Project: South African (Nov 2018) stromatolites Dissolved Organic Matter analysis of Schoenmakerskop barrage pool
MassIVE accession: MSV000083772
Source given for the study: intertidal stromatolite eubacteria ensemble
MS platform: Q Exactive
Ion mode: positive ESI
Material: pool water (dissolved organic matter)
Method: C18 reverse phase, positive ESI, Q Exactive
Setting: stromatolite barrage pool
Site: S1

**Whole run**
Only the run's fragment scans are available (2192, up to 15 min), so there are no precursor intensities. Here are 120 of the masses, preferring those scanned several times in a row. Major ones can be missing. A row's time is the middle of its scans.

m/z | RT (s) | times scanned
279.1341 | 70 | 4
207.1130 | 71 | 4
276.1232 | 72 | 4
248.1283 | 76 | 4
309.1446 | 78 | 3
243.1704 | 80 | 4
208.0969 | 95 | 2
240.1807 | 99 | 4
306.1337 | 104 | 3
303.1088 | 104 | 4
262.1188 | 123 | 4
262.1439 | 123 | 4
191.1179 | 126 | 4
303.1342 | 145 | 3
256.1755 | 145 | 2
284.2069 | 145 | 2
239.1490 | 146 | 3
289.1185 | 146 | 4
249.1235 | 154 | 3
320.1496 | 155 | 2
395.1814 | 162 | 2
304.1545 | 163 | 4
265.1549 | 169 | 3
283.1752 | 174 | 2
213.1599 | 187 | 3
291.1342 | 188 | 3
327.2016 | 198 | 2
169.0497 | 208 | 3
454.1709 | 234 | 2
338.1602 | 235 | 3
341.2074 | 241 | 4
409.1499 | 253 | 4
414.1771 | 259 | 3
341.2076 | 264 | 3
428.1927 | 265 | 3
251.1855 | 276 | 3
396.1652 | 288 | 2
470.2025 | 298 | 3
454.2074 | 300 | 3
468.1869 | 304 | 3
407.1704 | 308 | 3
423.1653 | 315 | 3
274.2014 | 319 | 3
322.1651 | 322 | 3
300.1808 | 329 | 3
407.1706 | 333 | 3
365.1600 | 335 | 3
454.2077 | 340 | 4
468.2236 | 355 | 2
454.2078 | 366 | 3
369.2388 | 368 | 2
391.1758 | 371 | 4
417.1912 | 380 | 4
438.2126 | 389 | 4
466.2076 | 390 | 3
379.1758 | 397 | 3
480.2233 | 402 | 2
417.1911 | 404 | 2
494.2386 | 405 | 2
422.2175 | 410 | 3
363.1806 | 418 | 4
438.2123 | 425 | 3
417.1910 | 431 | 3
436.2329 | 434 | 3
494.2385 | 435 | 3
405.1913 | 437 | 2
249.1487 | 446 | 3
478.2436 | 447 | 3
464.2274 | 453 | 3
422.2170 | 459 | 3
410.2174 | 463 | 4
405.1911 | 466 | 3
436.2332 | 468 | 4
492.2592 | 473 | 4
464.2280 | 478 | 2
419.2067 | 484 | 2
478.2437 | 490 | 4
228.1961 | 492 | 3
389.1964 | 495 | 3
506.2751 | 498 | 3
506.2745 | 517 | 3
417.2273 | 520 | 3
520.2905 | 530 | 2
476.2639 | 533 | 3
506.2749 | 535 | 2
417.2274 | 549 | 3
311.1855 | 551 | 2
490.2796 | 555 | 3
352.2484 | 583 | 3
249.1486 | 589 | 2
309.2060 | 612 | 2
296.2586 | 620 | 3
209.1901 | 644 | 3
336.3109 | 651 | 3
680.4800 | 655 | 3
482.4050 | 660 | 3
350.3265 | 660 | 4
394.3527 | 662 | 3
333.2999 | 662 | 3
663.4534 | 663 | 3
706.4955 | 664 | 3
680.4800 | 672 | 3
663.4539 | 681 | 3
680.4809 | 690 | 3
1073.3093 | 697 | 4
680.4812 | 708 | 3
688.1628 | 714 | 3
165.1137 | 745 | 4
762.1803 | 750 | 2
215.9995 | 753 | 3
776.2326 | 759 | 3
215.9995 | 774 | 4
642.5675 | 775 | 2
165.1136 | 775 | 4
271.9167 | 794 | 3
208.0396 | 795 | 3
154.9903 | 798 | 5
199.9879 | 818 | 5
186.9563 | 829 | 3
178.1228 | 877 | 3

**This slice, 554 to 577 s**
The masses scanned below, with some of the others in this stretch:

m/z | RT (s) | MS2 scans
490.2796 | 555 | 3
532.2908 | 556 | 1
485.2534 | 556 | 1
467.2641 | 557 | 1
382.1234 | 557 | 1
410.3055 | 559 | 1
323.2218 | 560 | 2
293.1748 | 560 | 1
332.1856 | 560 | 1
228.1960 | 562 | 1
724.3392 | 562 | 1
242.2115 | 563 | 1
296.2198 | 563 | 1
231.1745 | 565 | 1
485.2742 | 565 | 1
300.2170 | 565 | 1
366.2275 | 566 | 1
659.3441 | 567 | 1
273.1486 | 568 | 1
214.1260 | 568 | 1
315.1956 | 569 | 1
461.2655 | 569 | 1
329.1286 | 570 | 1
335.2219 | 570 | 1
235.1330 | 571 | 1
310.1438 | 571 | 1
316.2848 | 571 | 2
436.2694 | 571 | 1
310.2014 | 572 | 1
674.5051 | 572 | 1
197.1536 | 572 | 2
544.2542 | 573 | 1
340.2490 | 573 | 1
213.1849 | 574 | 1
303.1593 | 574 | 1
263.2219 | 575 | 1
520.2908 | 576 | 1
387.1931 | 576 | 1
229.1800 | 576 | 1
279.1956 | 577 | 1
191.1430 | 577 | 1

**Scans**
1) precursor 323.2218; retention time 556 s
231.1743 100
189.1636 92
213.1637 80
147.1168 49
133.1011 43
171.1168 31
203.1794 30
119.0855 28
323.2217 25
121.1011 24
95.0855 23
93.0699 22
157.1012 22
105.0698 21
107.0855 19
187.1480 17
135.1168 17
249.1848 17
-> Composition C19H31O4+; not identified further.
Assigned peaks:
  323.2217: C19H31O4+ (precursor)
  249.1848: C16H25O2+ (loss of C3H6O2)
  231.1743: C16H23O+ (loss of C3H8O3)
  213.1637: C16H21+
  203.1794: C15H23+
  189.1636: C14H21+
  187.1480: C14H19+
  171.1168: C13H15+
  157.1012: C12H13+
  147.1168: C11H15+
  135.1168: C10H15+
  133.1011: C10H13+
  121.1011: C9H13+
  119.0855: C9H11+
  107.0855: C8H11+
  105.0698: C8H9+
  95.0855: C7H11+
  93.0699: C7H9+

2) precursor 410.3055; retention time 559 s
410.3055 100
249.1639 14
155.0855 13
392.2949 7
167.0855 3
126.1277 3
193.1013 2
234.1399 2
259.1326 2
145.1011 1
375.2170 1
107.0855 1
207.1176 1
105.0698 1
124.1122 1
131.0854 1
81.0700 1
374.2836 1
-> Composition C27H40NO2+; not identified further.
Assigned peaks:
  410.3055: C27H40NO2+ (precursor)
  392.2949: C27H38NO+ (loss of H2O)
  374.2836: C27H36N+ (loss of 2 H2O)
  249.1639: C19H21+
  234.1399: C18H18+•
  207.1176: C16H15+
  193.1013: C15H13+
  167.0855: C13H11+
  155.0855: C12H11+
  145.1011: C11H13+
  131.0854: C10H11+
  126.1277: C8H16N+
  124.1122: C8H14N+
  107.0855: C8H11+
  105.0698: C8H9+
  81.0700: C6H9+

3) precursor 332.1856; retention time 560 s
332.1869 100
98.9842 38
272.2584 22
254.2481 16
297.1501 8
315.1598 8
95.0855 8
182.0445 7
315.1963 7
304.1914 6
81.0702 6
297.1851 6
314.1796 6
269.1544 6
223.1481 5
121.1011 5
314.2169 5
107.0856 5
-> Ion formula probably C19H26NO4+. This spectrum alone may not be enough to confirm it.

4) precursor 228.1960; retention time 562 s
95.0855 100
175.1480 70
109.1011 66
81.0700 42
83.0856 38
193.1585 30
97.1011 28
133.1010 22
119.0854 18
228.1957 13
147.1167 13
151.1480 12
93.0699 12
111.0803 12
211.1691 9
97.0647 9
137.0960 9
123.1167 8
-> Composition C13H26NO2+; not identified further. Class: Fatty Acyls.
Assigned peaks:
  228.1957: C13H26NO2+ (precursor)
  211.1691: C13H23O2+ (loss of NH3)
  193.1585: C13H21O+ (loss of H2O + NH3)
  175.1480: C13H19+ (loss of 2 H2O + NH3)
  151.1480: C11H19+ (loss of C2H7NO2)
  147.1167: C11H15+
  133.1010: C10H13+
  123.1167: C9H15+
  119.0854: C9H11+
  111.0803: C7H11O+
  109.1011: C8H13+
  97.1011: C7H13+
  97.0647: C6H9O+
  95.0855: C7H11+
  93.0699: C7H9+
  83.0856: C6H11+
  81.0700: C6H9+

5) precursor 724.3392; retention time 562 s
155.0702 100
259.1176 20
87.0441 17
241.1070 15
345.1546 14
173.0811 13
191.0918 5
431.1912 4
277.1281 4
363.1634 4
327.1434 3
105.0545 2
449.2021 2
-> Likely formula C32H50O17 ([M+NH4]+, ion C32H54NO17+). Class: Carboxylic acids and derivatives.
Chance of each structure for C32H50O17 [M+NH4]+:
  CC(O)CC(=O)OC(C)CC(=O)OC(C)CC(=O)OC(C)CC(=O)OC(C)CC(=O)OC(C)CC(=O)OC(C)CC(=O)OC(C)CC(=O)O (in silico): 0.24
  something else: 0.76
Assigned peaks:
  431.1912: C20H31O10+
  345.1546: C16H25O8+
  259.1176: C12H19O6+
  241.1070: C12H17O5+
  191.0918: C8H15O5+
  173.0811: C8H13O4+
  155.0702: C8H11O3+
  87.0441: C4H7O2+

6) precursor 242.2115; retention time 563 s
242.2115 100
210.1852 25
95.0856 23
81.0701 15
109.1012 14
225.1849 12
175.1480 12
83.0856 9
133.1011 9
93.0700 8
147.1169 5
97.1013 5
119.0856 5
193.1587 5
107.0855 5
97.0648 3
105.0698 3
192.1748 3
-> Composition C14H28NO2+; not identified further.
Assigned peaks:
  242.2115: C14H28NO2+ (precursor)
  225.1849: C14H25O2+ (loss of NH3)
  210.1852: C13H24NO+ (loss of CH4O)
  193.1587: C13H21O+
  192.1748: C13H22N+
  175.1480: C13H19+
  147.1169: C11H15+
  133.1011: C10H13+
  119.0856: C9H11+
  109.1012: C8H13+
  107.0855: C8H11+
  105.0698: C8H9+
  97.1013: C7H13+
  97.0648: C6H9O+
  95.0856: C7H11+
  93.0700: C7H9+
  83.0856: C6H11+
  81.0701: C6H9+

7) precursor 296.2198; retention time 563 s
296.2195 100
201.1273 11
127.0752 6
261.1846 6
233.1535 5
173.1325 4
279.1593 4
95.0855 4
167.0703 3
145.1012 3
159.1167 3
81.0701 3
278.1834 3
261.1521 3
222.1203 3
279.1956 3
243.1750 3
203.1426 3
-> Low-mass fragments fit 95.0855 C7H11+, 81.0701 C6H9+. Formula: undetermined. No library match.

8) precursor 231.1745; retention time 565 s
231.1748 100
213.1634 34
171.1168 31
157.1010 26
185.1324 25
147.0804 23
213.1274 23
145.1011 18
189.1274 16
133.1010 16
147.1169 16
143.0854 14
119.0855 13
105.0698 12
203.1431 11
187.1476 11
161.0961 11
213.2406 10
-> Composition C16H23O+; not identified further.
Assigned peaks:
  231.1748: C16H23O+ (precursor)
  213.1634: C16H21+ (loss of H2O)
  203.1431: C14H19O+ (loss of C2H4)
  189.1274: C13H17O+ (loss of C3H6)
  187.1476: C14H19+ (loss of C2H4O)
  185.1324: C14H17+ (loss of C2H6O)
  171.1168: C13H15+ (loss of C3H8O)
  161.0961: C11H13O+ (loss of C5H10)
  157.1010: C12H13+ (loss of C4H10O)
  147.1169: C11H15+ (loss of C5H8O)
  147.0804: C10H11O+ (loss of C6H12)
  145.1011: C11H13+ (loss of C5H10O)
  143.0854: C11H11+ (loss of C5H12O)
  133.1010: C10H13+ (loss of C6H10O)
  119.0855: C9H11+
  105.0698: C8H9+

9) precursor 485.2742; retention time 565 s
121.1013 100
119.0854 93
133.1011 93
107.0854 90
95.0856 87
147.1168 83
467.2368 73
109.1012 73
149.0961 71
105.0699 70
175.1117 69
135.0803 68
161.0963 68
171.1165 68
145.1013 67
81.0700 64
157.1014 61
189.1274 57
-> Likely formula C23H42O9 ([M+Na]+, ion C23H42NaO9+). Another ion of the same compound would help confirm this.
Assigned peaks:
  189.1274: C13H17O+
  175.1117: C12H15O+
  171.1165: C13H15+
  161.0963: C11H13O+
  157.1014: C12H13+
  149.0961: C10H13O+
  147.1168: C11H15+
  145.1013: C11H13+
  135.0803: C9H11O+
  133.1011: C10H13+
  121.1013: C9H13+
  119.0854: C9H11+
  109.1012: C8H13+
  107.0854: C8H11+
  105.0699: C8H9+
  95.0856: C7H11+
  81.0700: C6H9+

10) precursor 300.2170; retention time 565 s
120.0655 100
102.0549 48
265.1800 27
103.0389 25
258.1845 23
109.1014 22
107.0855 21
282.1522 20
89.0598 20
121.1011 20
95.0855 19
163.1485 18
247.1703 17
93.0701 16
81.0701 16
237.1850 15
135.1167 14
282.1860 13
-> Composition C16H30NO4+; not identified further.
Assigned peaks:
  265.1800: C16H25O3+ (loss of H2O + NH3)
  237.1850: C15H25O2+ (loss of CH5NO2)
  163.1485: C12H19+
  135.1167: C10H15+
  121.1011: C9H13+
  109.1014: C8H13+
  107.0855: C8H11+
  103.0389: C4H7O3+
  95.0855: C7H11+
  93.0701: C7H9+
  81.0701: C6H9+

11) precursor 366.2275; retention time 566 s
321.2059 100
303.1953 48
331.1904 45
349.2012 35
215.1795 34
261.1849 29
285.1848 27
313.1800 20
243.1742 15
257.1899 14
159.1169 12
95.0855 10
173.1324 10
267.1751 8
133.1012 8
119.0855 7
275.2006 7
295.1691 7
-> Likely formula C20H28O5 ([M+NH4]+, ion C20H32NO5+).
Assigned peaks:
  349.2012: C20H29O5+ (loss of NH3)
  331.1904: C20H27O4+ (loss of H2O + NH3)
  321.2059: C19H29O4+ (loss of CH3NO)
  313.1800: C20H25O3+ (loss of 2 H2O + NH3)
  303.1953: C19H27O3+ (loss of CH5NO2)
  295.1691: C20H23O2+
  285.1848: C19H25O2+
  275.2006: C18H27O2+ (loss of C2H5NO3)
  267.1751: C19H23O+
  261.1849: C17H25O2+
  257.1899: C18H25O+
  243.1742: C17H23O+
  215.1795: C16H23+
  173.1324: C13H17+
  159.1169: C12H15+
  133.1012: C10H13+
  119.0855: C9H11+
  95.0855: C7H11+

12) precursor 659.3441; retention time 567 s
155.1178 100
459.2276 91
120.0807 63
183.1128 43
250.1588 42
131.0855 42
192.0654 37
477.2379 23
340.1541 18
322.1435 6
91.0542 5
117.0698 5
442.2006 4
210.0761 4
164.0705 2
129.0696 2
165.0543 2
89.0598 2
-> Low-mass fragments fit 155.1178 C8H15N2O+, 131.0855 C10H11+, 120.0807 C8H10N+, 91.0542 C7H7+. Possible markers: 120.0807 (phenylalanine immonium). Ranked ion formulas (unconfirmed): C37H47N4O7+, score 0.12. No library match.

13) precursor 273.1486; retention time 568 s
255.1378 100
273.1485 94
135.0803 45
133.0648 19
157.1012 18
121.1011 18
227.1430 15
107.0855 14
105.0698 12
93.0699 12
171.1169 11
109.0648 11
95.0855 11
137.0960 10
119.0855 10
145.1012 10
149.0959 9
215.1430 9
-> Composition C17H21O3+; not identified further. May be an in-source fragment.
Assigned peaks:
  273.1485: C17H21O3+ (precursor)
  255.1378: C17H19O2+ (loss of H2O)
  227.1430: C16H19O+ (loss of CH2O2)
  215.1430: C15H19O+ (loss of C2H2O2)
  171.1169: C13H15+
  157.1012: C12H13+
  149.0959: C10H13O+
  145.1012: C11H13+
  137.0960: C9H13O+
  135.0803: C9H11O+
  133.0648: C9H9O+
  121.1011: C9H13+
  119.0855: C9H11+
  109.0648: C7H9O+
  107.0855: C8H11+
  105.0698: C8H9+
  95.0855: C7H11+
  93.0699: C7H9+

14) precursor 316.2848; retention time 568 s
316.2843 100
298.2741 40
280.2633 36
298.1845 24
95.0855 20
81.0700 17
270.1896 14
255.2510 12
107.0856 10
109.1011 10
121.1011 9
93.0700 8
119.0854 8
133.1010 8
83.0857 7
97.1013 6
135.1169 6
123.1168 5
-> Composition C18H38NO3+; not identified further.
Assigned peaks:
  316.2843: C18H38NO3+ (precursor)
  298.2741: C18H36NO2+ (loss of H2O)
  280.2633: C18H34NO+ (loss of 2 H2O)
  135.1169: C10H15+
  133.1010: C10H13+
  123.1168: C9H15+
  121.1011: C9H13+
  119.0854: C9H11+
  109.1011: C8H13+
  107.0856: C8H11+
  97.1013: C7H13+
  95.0855: C7H11+
  93.0700: C7H9+
  83.0857: C6H11+
  81.0700: C6H9+

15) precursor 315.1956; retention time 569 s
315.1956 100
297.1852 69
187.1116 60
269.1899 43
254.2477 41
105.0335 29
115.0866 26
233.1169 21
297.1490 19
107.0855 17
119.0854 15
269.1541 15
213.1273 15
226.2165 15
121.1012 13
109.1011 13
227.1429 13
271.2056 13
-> Composition C20H27O3+; not identified further.
Assigned peaks:
  315.1956: C20H27O3+ (precursor)
  297.1852: C20H25O2+ (loss of H2O)
  271.2056: C19H27O+ (loss of CO2)
  269.1899: C19H25O+ (loss of CH2O2)
  269.1541: C18H21O2+ (loss of C2H6O)
  233.1169: C14H17O3+ (loss of C6H10)
  227.1429: C16H19O+ (loss of C4H8O2)
  213.1273: C15H17O+
  187.1116: C13H15O+
  121.1012: C9H13+
  119.0854: C9H11+
  109.1011: C8H13+
  107.0855: C8H11+
  105.0335: C7H5O+

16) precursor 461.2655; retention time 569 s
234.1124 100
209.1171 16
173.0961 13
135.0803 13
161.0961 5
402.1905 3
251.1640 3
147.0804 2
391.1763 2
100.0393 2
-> Likely formula C25H33NO6 ([M+NH4]+, ion C25H37N2O6+). Class: Benzene and substituted derivatives.
Chance of each structure for C25H33NO6 [M+NH4]+:
  CC(C)OCC(O)COc1ccc(C(C)(C)c2ccc(OCC3CNC(=O)O3)cc2)cc1 (in silico): 0.20
  something else: 0.80
Assigned peaks:
  234.1124: C13H16NO3+
  209.1171: C12H17O3+
  173.0961: C12H13O+
  161.0961: C11H13O+
  135.0803: C9H11O+

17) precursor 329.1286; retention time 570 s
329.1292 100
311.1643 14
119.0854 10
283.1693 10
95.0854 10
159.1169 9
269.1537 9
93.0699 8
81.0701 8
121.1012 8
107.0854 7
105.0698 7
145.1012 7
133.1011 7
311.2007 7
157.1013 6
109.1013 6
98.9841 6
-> Low-mass fragments fit 159.1169 C12H15+, 157.1013 C12H13+, 145.1012 C11H13+, 133.1011 C10H13+, 121.1012 C9H13+, 119.0854 C9H11+, 109.1013 C8H13+, 107.0854 C8H11+, 105.0698 C8H9+, 95.0854 C7H11+, 93.0699 C7H9+, 81.0701 C6H9+. Formula: undetermined. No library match.

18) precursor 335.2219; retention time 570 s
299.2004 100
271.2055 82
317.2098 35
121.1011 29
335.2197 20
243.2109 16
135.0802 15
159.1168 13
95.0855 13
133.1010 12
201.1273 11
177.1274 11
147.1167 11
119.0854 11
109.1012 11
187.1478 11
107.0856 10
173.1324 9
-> Likely formula C20H30O4 ([M+H]+, ion C20H31O4+).
Assigned peaks:
  335.2197: C20H31O4+ (precursor)
  299.2004: C20H27O2+ (loss of 2 H2O)
  271.2055: C19H27O+ (loss of CH2O2 + H2O)
  243.2109: C18H27+ (loss of C2H4O4)
  201.1273: C14H17O+
  187.1478: C14H19+
  177.1274: C12H17O+
  173.1324: C13H17+
  159.1168: C12H15+
  147.1167: C11H15+
  135.0802: C9H11O+
  133.1010: C10H13+
  121.1011: C9H13+
  119.0854: C9H11+
  109.1012: C8H13+
  107.0856: C8H11+
  95.0855: C7H11+

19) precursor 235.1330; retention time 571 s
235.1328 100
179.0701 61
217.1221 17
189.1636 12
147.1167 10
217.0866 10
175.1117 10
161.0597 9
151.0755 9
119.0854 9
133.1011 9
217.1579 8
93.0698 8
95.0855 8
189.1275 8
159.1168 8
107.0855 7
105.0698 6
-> Composition C14H19O3+; not identified further.
Assigned peaks:
  235.1328: C14H19O3+ (precursor)
  217.1221: C14H17O2+ (loss of H2O)
  189.1275: C13H17O+ (loss of CH2O2)
  179.0701: C10H11O3+ (loss of C4H8)
  175.1117: C12H15O+ (loss of C2H4O2)
  161.0597: C10H9O2+ (loss of C4H10O)
  159.1168: C12H15+ (loss of C2H4O3)
  151.0755: C9H11O2+ (loss of C5H8O)
  147.1167: C11H15+ (loss of C3H4O3)
  133.1011: C10H13+
  119.0854: C9H11+
  107.0855: C8H11+
  105.0698: C8H9+
  95.0855: C7H11+
  93.0698: C7H9+

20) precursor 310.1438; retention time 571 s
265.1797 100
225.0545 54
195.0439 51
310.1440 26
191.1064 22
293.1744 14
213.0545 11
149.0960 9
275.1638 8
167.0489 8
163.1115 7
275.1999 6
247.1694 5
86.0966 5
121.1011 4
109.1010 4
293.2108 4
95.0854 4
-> Ion formula probably C19H20NO3+.
Assigned peaks:
  310.1440: C19H20NO3+ (precursor)
  225.0545: C14H9O3+ (loss of C5H11N)
  213.0545: C13H9O3+ (loss of C6H11N)
  195.0439: C13H7O2+
  191.1064: C12H15O2+
  167.0489: C12H7O+
  163.1115: C11H15O+
  149.0960: C10H13O+
  121.1011: C9H13+
  109.1010: C8H13+
  95.0854: C7H11+
  86.0966: C5H12N+

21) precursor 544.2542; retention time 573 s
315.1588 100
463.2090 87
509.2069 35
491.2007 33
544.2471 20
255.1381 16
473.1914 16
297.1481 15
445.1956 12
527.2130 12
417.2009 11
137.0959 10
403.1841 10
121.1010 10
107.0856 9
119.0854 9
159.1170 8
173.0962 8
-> Low-mass fragments fit 159.1170 C12H15+, 137.0959 C9H13O+, 121.1010 C9H13+, 119.0854 C9H11+, 107.0856 C8H11+. Formula: undetermined. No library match.

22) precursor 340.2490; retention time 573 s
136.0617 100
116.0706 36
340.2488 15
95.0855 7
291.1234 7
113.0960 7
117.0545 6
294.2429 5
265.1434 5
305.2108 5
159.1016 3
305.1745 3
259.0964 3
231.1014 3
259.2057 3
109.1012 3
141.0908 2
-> Ion formula probably C19H34NO4+. This scan alone may not settle the call.

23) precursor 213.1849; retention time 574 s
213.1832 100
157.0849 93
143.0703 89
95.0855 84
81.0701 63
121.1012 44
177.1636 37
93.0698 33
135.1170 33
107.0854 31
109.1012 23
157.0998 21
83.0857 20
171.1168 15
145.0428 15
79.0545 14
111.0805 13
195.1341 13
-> Neutral losses: 2 H2O to 177.1636. Low-mass fragments fit 111.0805 C7H11O+, 109.1012 C8H13+, 95.0855 C7H11+, 83.0857 C6H11+, 81.0701 C6H9+. Formula: undetermined. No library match.

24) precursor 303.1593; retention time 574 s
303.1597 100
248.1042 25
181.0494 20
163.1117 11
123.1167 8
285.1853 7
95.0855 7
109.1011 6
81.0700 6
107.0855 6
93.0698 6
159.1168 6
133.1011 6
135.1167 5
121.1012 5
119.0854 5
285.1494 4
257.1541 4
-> Composition C18H23O4+; not identified further.
Assigned peaks:
  303.1597: C18H23O4+ (precursor)
  285.1494: C18H21O3+ (loss of H2O)
  257.1541: C17H21O2+ (loss of CH2O2)
  248.1042: C14H16O4+•
  181.0494: C9H9O4+
  163.1117: C11H15O+
  159.1168: C12H15+
  135.1167: C10H15+
  133.1011: C10H13+
  123.1167: C9H15+
  121.1012: C9H13+
  119.0854: C9H11+
  109.1011: C8H13+
  107.0855: C8H11+
  95.0855: C7H11+
  93.0698: C7H9+
  81.0700: C6H9+

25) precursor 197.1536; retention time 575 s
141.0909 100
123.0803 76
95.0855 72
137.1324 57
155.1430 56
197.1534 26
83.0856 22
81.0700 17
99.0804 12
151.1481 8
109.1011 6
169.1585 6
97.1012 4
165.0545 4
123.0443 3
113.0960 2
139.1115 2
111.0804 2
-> Composition C12H21O2+; not identified further.
Assigned peaks:
  197.1534: C12H21O2+ (precursor)
  169.1585: C11H21O+ (loss of CO)
  155.1430: C10H19O+ (loss of C2H2O)
  151.1481: C11H19+ (loss of CH2O2)
  141.0909: C8H13O2+ (loss of C4H8)
  137.1324: C10H17+ (loss of C2H4O2)
  123.0803: C8H11O+ (loss of C4H10O)
  109.1011: C8H13+ (loss of C4H8O2)
  99.0804: C6H11O+ (loss of C6H10O)
  95.0855: C7H11+
  83.0856: C6H11+
  81.0700: C6H9+

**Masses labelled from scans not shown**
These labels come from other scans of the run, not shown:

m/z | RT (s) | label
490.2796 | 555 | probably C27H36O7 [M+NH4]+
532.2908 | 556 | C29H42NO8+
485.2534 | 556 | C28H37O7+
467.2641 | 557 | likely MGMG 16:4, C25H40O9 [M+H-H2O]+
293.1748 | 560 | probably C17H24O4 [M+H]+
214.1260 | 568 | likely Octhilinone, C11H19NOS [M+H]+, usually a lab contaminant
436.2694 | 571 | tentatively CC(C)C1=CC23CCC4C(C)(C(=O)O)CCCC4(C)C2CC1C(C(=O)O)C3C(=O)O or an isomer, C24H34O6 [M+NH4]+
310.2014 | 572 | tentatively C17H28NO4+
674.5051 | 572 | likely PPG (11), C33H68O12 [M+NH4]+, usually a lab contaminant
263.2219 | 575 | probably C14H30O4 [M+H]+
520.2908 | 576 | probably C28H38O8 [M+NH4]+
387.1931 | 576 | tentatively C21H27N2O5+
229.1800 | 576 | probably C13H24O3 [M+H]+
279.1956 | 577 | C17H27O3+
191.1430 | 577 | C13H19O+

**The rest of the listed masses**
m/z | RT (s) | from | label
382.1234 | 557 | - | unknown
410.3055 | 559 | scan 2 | C27H40NO2+
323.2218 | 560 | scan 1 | C19H31O4+
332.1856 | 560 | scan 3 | tentatively C19H26NO4+
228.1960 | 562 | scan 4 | C13H26NO2+
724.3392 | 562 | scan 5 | probably C32H50O17 [M+NH4]+
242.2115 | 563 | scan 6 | C14H28NO2+
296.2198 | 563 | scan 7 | unknown
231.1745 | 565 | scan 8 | C16H23O+
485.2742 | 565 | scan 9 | probably C23H42O9 [M+Na]+
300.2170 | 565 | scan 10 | C16H30NO4+
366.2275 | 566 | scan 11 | probably C20H28O5 [M+NH4]+
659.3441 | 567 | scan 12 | unknown
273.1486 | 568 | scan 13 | probably C17H21O3+
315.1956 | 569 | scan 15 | C20H27O3+
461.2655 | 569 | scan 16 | probably C25H33NO6 [M+NH4]+
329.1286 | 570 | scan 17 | unknown
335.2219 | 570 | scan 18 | probably C20H30O4 [M+H]+
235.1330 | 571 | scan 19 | C14H19O3+
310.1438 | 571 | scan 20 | tentatively C19H20NO3+
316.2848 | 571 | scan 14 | C18H38NO3+
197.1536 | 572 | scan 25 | C12H21O2+
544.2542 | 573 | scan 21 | unknown
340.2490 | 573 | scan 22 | tentatively C19H34NO4+
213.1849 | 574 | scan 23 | unknown
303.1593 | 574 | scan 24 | C18H23O4+